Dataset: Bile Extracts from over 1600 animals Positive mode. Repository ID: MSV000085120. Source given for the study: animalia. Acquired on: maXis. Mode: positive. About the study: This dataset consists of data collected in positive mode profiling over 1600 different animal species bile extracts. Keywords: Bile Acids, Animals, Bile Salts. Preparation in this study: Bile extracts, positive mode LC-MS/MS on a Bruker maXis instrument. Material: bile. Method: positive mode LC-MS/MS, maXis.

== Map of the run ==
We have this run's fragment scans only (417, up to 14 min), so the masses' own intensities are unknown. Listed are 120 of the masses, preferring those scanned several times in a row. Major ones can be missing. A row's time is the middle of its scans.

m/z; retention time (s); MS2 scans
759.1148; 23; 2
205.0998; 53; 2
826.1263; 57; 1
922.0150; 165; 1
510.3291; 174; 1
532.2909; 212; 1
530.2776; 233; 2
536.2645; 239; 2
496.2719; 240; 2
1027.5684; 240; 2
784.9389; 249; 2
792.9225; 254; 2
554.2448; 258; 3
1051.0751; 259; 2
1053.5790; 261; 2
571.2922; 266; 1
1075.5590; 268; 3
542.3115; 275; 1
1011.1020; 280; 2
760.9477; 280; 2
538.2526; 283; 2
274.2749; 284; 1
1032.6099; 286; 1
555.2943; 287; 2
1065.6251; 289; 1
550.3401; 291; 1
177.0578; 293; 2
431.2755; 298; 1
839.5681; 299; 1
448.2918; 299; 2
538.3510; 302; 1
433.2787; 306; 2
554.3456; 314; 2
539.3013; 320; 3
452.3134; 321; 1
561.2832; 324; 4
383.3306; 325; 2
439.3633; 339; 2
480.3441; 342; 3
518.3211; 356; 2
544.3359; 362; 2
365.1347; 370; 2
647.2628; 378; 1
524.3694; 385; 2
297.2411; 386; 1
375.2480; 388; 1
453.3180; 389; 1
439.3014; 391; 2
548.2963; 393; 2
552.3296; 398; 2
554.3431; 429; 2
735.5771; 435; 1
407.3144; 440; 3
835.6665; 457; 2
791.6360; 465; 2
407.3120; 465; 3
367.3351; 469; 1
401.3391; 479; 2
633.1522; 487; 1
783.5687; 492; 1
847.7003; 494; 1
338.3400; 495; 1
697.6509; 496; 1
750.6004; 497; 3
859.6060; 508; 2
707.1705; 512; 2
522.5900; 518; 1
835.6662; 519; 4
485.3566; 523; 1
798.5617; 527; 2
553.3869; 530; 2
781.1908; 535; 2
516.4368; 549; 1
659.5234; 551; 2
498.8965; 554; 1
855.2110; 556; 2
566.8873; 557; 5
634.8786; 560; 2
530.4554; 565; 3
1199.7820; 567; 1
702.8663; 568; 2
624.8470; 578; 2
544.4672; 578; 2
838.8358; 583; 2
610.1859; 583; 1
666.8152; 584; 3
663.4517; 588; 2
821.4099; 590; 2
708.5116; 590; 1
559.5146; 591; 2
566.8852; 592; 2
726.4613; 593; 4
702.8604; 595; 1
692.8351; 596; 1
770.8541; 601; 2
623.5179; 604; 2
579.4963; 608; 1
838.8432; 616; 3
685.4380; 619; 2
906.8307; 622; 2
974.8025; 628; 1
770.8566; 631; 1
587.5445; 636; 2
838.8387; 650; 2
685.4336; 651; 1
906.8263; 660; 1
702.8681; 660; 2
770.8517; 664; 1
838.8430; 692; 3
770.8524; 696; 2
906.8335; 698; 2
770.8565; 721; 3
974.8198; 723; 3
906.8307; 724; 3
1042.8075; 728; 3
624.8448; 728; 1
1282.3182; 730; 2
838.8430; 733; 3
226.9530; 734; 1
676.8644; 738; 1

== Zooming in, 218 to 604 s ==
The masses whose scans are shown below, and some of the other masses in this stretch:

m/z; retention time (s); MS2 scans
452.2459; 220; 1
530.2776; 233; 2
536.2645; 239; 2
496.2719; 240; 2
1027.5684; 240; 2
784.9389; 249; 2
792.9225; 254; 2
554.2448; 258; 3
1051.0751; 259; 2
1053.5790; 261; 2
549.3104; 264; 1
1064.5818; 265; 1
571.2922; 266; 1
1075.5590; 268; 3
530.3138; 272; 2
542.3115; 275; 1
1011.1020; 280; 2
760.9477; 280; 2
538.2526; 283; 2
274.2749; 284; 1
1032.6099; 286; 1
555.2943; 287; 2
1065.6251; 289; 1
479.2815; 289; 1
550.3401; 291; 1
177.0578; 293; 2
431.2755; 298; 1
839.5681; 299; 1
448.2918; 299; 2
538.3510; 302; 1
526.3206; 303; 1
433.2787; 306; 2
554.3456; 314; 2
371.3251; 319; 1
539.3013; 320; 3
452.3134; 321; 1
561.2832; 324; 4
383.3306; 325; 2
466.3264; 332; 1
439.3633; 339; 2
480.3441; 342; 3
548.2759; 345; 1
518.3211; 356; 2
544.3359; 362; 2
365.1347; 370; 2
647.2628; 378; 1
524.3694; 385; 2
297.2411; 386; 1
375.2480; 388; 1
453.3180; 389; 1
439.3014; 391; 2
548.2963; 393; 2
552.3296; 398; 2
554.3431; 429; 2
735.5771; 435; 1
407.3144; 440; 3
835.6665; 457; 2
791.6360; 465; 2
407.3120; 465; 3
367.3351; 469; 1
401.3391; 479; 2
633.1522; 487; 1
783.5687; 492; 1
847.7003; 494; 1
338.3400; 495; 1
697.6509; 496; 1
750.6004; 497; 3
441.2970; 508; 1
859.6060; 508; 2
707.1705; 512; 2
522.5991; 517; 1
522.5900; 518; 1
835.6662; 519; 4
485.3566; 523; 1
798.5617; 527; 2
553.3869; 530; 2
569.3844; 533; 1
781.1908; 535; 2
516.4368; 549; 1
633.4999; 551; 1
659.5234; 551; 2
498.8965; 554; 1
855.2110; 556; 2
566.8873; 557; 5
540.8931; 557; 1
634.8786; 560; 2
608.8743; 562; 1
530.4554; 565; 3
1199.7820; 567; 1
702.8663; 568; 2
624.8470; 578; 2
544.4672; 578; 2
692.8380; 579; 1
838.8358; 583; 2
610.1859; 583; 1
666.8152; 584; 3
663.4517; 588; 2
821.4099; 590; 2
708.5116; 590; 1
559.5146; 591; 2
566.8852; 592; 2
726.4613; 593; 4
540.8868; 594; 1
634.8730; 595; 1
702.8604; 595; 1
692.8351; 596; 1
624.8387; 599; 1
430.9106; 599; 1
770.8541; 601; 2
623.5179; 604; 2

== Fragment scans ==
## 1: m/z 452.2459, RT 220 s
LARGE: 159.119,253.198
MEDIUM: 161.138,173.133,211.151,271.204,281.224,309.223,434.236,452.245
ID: Tentative composition C24H38NO5S+. (p = 0.80). Class: Steroids and steroid derivatives.
Fragment ions: 452.245 precursor; 434.236 C24H36NO4S+ (loss of H2O); 281.224 C21H29+; 271.204 C19H27O+; 253.198 C16H29S+; 211.151 C13H23S+; 173.133 C13H17+; 159.119 C9H19S+

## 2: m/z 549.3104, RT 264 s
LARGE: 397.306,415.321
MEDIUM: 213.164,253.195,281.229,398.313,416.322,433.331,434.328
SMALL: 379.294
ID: Ion C27H49O9S+, likely [M+H]+ of C27H48O9S; structure open. (p = 0.94). Class: Steroids and steroid derivatives.
Fragment ions: 433.331 C24H49O4S+; 415.321 C24H47O3S+; 281.229 C18H33S+; 253.195 C19H25+; 213.164 C16H21+

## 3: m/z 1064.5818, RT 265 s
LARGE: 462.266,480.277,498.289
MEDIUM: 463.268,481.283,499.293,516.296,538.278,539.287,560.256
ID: Tentative composition C54H91NNaO14S2+. Another ion of the same compound would help confirm this. (p = 0.73)

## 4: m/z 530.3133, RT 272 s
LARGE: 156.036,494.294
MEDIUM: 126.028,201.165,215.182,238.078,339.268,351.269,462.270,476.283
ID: Ion C27H48NO7S+, likely [M+H]+ of C27H47NO7S; structure open. (p = 0.92). Class: Steroids and steroid derivatives.
Chance of each structure for C27H47NO7S [M+H]+: CC(CCC(=O)NC(CO)CS(=O)(=O)O)C1CCC2C3CCC4CC(O)CCC4(C)C3CC(O)C12C 13%; CC(CCC(=O)NC(CO)CS(=O)(=O)O)C1CCC2C3C(O)CC4CC(O)CCC4(C)C3CCC12C (in silico) 10%; CC(CCC(=O)NCC(O)CS(=O)(=O)O)C1CCC2C3C(O)CC4CC(O)CCC4(C)C3CCC12C (in silico) 4%; something else 73%
Fragment ions: 494.294 C27H44NO5S+ (loss of 2 H2O); 476.283 C27H42NO4S+ (loss of 3 H2O); 462.270 C26H40NO4S+; 215.182 C13H27S+

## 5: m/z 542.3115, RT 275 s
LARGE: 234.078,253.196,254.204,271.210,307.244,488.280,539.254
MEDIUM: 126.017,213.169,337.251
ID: Tentative composition C28H48NO7S+. (p = 0.52).
Chance of each structure for C28H47NO7S [M+H]+: CC(CCC(=O)NC1(CS(=O)(=O)O)CC1)C1CCC2C3C(O)CC4CC(O)CCC4(C)C3CC(O)C12C 5%; CC(CCC(=O)NCCS(=O)(=O)O)C1CCC23C(C)OC4CC5CC(O)CCC5(C)C(CC(O)C12C)C43 5%; CC1(CCC(=O)NCCS(=O)(=O)O)CCCC23C(O)CC4C(C(O)CC5CC(O)CCC54C)C2CCC13 4%; something else 86%
Fragment ions: 488.280 C28H42NO4S+ (loss of 3 H2O); 271.210 C16H31OS+; 213.169 C13H25S+; 126.017 C5H4NO3+

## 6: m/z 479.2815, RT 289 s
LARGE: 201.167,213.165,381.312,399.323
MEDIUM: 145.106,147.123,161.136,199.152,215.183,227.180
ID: Ion formula C27H43O5S+; adduct and structure open. (p = 0.92). Class: Steroids and steroid derivatives.
Fragment ions: 399.323 C27H43O2+ (loss of SO3); 381.312 C27H41O+ (loss of H2O4S); 215.183 C13H27S+; 201.167 C12H25S+; 199.152 C12H23S+; 161.136 C9H21S+; 145.106 C8H17S+

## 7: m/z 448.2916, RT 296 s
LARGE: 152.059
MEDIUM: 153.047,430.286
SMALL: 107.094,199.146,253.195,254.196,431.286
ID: Ion C23H38N5O4+, likely [M+H]+ of C23H37N5O4; structure open. (p = 0.78).
Chance of each structure for C23H37N5O4 [M+H]+: O=C(O)CCCCCCCCCCCCCCCCC(=O)Nc1nc2[nH]cnc2c(=O)[nH]1 (in silico) 18%; something else 82%

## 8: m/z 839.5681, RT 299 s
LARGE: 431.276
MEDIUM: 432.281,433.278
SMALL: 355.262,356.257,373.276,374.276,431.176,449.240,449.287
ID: Ion formula C48H80NaO10+; adduct and structure open. (p = 1.00) Class: Steroids and steroid derivatives.

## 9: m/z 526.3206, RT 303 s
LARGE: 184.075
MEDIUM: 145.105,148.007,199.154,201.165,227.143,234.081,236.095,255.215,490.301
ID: Mass differences fit 2 H2O to 490.301. Tentative formulas, best first: C28H48NO6S+ 0.34. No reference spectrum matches.

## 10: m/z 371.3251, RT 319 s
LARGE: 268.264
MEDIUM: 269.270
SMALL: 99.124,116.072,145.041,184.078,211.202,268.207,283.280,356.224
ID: Tentative composition C21H43N2O3+. This scan alone may not settle the call. (p = 0.66).
Fragment ions: 268.264 C17H34NO+

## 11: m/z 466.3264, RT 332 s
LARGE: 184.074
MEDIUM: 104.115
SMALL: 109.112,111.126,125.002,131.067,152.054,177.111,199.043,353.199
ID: Tentatively the lipid LPC O-15:1 (C23H48NO6P, [M+H]+). This scan alone may not settle the call. (p = 0.52)

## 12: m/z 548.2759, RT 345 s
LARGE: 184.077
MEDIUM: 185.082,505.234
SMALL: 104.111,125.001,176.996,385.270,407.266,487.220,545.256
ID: Ion formula C27H44NNaO7P+; adduct and structure open. Another ion of the same compound would help confirm this. (p = 0.90).
Fragment ions: 505.234 C25H39NaO7P+ (loss of C2H5N); 487.220 C25H37NaO6P+ (loss of C2H7NO); 184.077 C12H10NO+

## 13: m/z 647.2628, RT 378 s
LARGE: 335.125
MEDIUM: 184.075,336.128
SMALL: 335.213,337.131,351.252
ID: Ion formula C38H40NaO8+; adduct and structure open. (p = 0.99)

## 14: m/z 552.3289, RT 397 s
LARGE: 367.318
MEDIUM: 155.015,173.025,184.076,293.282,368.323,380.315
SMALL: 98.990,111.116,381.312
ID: Tentatively the lipid LPS 20:1 (C26H50NO9P, [M+H]+). (p = 0.53).
Fragment ions: 381.312 C20H46O4P+; 380.315 C23H42NO3+; 367.318 C23H43O3+; 293.282 C20H37O+; 184.076 C12H10NO+; 111.116 C8H15+

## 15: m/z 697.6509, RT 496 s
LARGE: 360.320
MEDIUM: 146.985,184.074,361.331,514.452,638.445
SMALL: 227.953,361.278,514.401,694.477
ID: Ion formula C44H86N2NaO2+; adduct and structure open. Another ion of the same compound would help confirm this. (p = 0.90).
Fragment ions: 361.278 C20H38N2NaO2+; 360.320 C22H43NNaO+

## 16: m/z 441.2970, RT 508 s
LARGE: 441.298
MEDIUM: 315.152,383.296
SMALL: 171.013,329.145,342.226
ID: Ion formula C26H42NaO4+; adduct and structure open. This scan alone may not settle the call.

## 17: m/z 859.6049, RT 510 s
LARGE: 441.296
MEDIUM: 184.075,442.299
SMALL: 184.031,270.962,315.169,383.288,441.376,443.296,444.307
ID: Tentative composition C52H84NaO8+. (p = 0.73).
Fragment ions: 383.288 C24H40NaO2+

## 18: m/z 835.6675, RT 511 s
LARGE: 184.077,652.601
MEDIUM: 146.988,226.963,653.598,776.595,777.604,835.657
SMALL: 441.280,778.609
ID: Tentative composition C47H93N2NaO6P+. (p = 0.76).
Fragment ions: 835.657 precursor; 777.604 C45H87NaO6P+ (loss of C2H6N2); 776.595 C44H84NNaO6P+ (loss of C3H9N); 184.077 C12H10NO+

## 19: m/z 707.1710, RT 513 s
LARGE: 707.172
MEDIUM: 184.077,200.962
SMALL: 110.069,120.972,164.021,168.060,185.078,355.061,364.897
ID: Likely siloxane background ion. This scan alone may not settle the call. (p = 0.93)

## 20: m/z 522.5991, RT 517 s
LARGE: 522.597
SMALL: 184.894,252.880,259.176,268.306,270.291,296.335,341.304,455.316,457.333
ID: Tentative composition C36H76N+. This scan alone may not settle the call.

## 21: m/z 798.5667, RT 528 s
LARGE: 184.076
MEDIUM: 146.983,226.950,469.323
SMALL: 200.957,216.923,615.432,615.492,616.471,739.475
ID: Ion C44H81NO9P+, likely [M+H]+ of C44H80NO9P; structure open. (p = 0.76). Class: Glycerophospholipids.
Fragment ions: 184.076 C12H10NO+; 146.983 C4H4O4P+

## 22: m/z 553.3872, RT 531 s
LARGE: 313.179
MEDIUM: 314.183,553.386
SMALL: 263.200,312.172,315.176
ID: Ion C30H58NaO5S+, likely [M+Na]+ of C30H58O5S; structure open. (p = 0.71).
Chance of each structure for C30H58O5S [M+Na]+: Didodecyl 3,3'-sulphinylbispropionate, CCCCCCCCCCCCOC(=O)CC[S+]([O-])CCC(=O)OCCCCCCCCCCCC 37%; something else 63%

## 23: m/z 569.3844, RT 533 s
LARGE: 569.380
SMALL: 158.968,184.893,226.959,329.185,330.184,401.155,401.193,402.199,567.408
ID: Ion formula C33H54NaO6+; adduct and structure open. Another ion of the same compound would help confirm this.

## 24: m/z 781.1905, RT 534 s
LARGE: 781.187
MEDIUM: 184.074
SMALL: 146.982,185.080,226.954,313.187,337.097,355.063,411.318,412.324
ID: Likely siloxane background ion. This scan alone may not settle the call. (p = 0.93)

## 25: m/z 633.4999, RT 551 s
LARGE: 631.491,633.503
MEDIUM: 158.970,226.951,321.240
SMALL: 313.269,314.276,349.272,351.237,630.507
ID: Tentative composition C37H70NaO6+. This scan alone may not settle the call.

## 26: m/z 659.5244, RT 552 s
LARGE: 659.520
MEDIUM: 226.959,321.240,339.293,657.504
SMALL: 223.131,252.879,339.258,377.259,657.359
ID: Ion formula C39H72NaO6+; adduct and structure open. This scan alone may not settle the call.

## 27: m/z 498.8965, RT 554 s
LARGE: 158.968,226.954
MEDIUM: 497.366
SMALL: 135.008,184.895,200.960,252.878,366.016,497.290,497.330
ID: Likely inorganic or metal-containing ion. This scan alone may not settle the call. (p = 0.56)

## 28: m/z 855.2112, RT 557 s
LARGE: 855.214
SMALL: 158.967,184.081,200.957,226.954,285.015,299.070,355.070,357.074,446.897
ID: Tentative composition C42H40NaO18+. This scan alone may not settle the call.

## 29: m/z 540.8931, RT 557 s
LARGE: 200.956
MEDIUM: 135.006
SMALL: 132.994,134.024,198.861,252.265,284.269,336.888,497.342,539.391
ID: Likely inorganic or metal-containing ion. This scan alone may not settle the call. (p = 0.62)

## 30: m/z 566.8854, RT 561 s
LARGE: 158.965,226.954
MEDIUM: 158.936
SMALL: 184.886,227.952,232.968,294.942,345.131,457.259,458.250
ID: Likely salt cluster ion. This scan alone may not settle the call. (p = 0.66)

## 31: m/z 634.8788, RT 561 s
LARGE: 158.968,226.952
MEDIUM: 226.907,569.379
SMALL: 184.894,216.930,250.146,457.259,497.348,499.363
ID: Likely salt cluster ion. This scan alone may not settle the call. (p = 0.77)

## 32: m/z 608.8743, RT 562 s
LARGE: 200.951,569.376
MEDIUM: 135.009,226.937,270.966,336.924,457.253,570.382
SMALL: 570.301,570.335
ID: Likely inorganic or metal-containing ion. This scan alone may not settle the call. (p = 0.76)

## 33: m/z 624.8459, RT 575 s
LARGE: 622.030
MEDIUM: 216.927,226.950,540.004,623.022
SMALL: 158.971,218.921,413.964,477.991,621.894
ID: Likely inorganic or metal-containing ion. This scan alone may not settle the call. (p = 0.73)

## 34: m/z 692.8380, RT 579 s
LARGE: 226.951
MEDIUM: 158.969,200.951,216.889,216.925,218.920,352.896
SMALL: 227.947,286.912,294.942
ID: Likely inorganic or metal-containing ion. (p = 0.80)

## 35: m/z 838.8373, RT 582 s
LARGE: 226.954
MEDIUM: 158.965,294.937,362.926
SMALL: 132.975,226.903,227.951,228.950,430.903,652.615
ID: Likely salt cluster ion. (p = 0.89)

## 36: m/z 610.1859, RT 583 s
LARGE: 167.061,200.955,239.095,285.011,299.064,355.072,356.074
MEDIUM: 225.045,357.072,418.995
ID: Likely siloxane background ion. This scan alone may not settle the call. (p = 0.93)

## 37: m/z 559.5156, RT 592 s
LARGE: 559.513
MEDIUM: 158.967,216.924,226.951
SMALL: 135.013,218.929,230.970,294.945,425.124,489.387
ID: Likely inorganic or metal-containing ion. (p = 0.80)

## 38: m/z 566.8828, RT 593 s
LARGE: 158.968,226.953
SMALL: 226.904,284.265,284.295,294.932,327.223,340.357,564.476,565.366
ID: Likely inorganic or metal-containing ion. (p = 0.80)

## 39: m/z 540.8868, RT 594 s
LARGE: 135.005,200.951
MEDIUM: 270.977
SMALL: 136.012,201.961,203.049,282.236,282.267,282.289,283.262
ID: Likely inorganic or metal-containing ion. (p = 0.80)

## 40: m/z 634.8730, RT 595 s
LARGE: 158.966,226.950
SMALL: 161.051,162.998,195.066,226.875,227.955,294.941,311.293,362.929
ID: Likely salt cluster ion. (p = 0.80)

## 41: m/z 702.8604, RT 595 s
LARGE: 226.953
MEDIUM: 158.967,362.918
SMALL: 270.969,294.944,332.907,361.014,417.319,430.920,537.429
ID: Likely salt cluster ion. This scan alone may not settle the call. (p = 0.78)

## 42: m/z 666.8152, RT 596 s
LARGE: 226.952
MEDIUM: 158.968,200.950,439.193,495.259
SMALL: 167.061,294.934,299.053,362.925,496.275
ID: Likely inorganic or metal-containing ion. This scan alone may not settle the call. (p = 0.65)

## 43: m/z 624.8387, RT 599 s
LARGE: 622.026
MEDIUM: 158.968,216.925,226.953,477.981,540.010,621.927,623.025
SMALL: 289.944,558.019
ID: Likely inorganic or metal-containing ion. This scan alone may not settle the call. (p = 0.76)

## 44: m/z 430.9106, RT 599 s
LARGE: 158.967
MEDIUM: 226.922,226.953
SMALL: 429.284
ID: Likely salt cluster ion. (p = 0.80)

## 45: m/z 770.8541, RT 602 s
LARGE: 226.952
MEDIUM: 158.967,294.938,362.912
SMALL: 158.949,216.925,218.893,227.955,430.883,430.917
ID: Likely salt cluster ion. (p = 0.51)

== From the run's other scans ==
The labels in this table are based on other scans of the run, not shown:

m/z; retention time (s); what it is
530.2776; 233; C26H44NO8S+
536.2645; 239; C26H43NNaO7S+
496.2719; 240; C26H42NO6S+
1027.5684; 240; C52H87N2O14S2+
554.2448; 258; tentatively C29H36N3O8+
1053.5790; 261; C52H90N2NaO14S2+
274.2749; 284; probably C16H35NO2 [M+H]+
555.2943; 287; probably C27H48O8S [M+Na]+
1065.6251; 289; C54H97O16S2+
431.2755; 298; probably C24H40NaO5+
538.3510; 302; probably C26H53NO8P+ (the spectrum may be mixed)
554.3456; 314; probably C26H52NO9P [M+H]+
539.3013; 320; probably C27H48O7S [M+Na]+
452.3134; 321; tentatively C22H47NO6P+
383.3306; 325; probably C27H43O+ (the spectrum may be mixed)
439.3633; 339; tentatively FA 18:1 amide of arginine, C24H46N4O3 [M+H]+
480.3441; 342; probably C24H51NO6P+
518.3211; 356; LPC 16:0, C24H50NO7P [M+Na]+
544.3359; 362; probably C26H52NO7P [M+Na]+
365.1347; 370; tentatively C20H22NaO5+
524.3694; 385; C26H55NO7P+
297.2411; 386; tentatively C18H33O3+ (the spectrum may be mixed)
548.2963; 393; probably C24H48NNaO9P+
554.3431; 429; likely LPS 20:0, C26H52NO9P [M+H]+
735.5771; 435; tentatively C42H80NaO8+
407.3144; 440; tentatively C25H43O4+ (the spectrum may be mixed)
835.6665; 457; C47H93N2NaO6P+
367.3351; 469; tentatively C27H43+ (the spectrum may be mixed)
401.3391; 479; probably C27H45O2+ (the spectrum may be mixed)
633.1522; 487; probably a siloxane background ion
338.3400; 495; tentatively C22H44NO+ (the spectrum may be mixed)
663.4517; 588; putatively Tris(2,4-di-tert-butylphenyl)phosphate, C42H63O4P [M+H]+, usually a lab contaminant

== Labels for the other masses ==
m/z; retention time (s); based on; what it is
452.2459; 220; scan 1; tentatively C24H38NO5S+
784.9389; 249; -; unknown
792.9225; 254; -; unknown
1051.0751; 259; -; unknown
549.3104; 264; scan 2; probably C27H48O9S [M+H]+
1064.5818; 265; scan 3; tentatively C54H91NNaO14S2+
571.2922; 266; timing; probably [M+Na]+ of the molecule that gives 549.3104 (C27H48O9S)
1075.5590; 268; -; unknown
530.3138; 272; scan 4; probably C27H47NO7S [M+H]+
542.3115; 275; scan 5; tentatively C28H48NO7S+
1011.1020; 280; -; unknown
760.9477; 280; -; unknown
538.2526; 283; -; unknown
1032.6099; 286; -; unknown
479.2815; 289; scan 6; C27H43O5S+
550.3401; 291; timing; probably [M+NH4]+ of the molecule that gives 555.2943 (C27H48O8S)
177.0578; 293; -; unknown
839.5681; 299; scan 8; C48H80NaO10+
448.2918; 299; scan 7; probably C23H37N5O4 [M+H]+
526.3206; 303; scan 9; unknown
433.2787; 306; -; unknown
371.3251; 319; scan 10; tentatively C21H43N2O3+
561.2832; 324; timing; probably [M+2Na-H]+ of the molecule that gives 539.3013 (C27H48O7S)
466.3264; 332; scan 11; tentatively LPC O-15:1, C23H48NO6P [M+H]+
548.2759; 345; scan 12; probably C27H44NNaO7P+
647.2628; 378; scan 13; C38H40NaO8+
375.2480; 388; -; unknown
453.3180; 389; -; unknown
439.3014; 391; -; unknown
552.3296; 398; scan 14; tentatively LPS 20:1, C26H50NO9P [M+H]+
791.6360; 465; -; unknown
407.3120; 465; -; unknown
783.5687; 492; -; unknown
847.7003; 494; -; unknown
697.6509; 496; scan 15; probably C44H86N2NaO2+
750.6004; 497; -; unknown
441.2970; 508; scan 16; probably C26H42NaO4+
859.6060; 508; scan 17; tentatively C52H84NaO8+
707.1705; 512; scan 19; probably a siloxane background ion
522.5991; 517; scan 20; tentatively C36H76N+
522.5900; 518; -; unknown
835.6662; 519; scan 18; tentatively C47H93N2NaO6P+
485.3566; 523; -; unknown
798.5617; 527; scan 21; probably C44H80NO9P [M+H]+
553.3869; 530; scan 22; probably C30H58O5S [M+Na]+
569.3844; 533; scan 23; probably C33H54NaO6+
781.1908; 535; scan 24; probably a siloxane background ion
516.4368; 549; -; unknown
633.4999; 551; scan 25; tentatively C37H70NaO6+
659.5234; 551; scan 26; probably C39H72NaO6+
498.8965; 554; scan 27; probably an inorganic or metal-containing ion
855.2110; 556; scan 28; tentatively C42H40NaO18+
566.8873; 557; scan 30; probably a salt cluster ion
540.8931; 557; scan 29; probably an inorganic or metal-containing ion
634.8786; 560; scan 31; probably a salt cluster ion
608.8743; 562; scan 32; probably an inorganic or metal-containing ion
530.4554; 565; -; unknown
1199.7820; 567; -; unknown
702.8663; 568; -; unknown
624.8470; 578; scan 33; probably an inorganic or metal-containing ion
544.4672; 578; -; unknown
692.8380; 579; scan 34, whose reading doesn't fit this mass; unknown
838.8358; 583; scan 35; probably a salt cluster ion
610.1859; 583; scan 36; probably a siloxane background ion
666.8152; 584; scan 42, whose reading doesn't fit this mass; unknown
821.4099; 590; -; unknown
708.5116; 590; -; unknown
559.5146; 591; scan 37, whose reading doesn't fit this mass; unknown
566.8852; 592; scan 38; probably an inorganic or metal-containing ion
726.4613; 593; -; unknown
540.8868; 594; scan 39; probably an inorganic or metal-containing ion
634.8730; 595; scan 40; probably a salt cluster ion
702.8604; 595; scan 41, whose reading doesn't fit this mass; unknown
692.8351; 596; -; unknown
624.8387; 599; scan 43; probably an inorganic or metal-containing ion
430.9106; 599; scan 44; probably a salt cluster ion
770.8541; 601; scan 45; probably a salt cluster ion
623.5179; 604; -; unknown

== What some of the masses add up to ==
- At 264 s, 2 masses probably come from one molecule, C27H48O9S: 549.3104 [M+H]+ and 571.2922 [M+Na]+.
- At 287 s, 2 masses probably come from one molecule, C27H48O8S: 555.2943 [M+Na]+ and 550.3401 [M+NH4]+.
- At 320 s, 2 masses probably come from one molecule, C27H48O7S: 539.3013 [M+Na]+ and 561.2832 [M+2Na-H]+.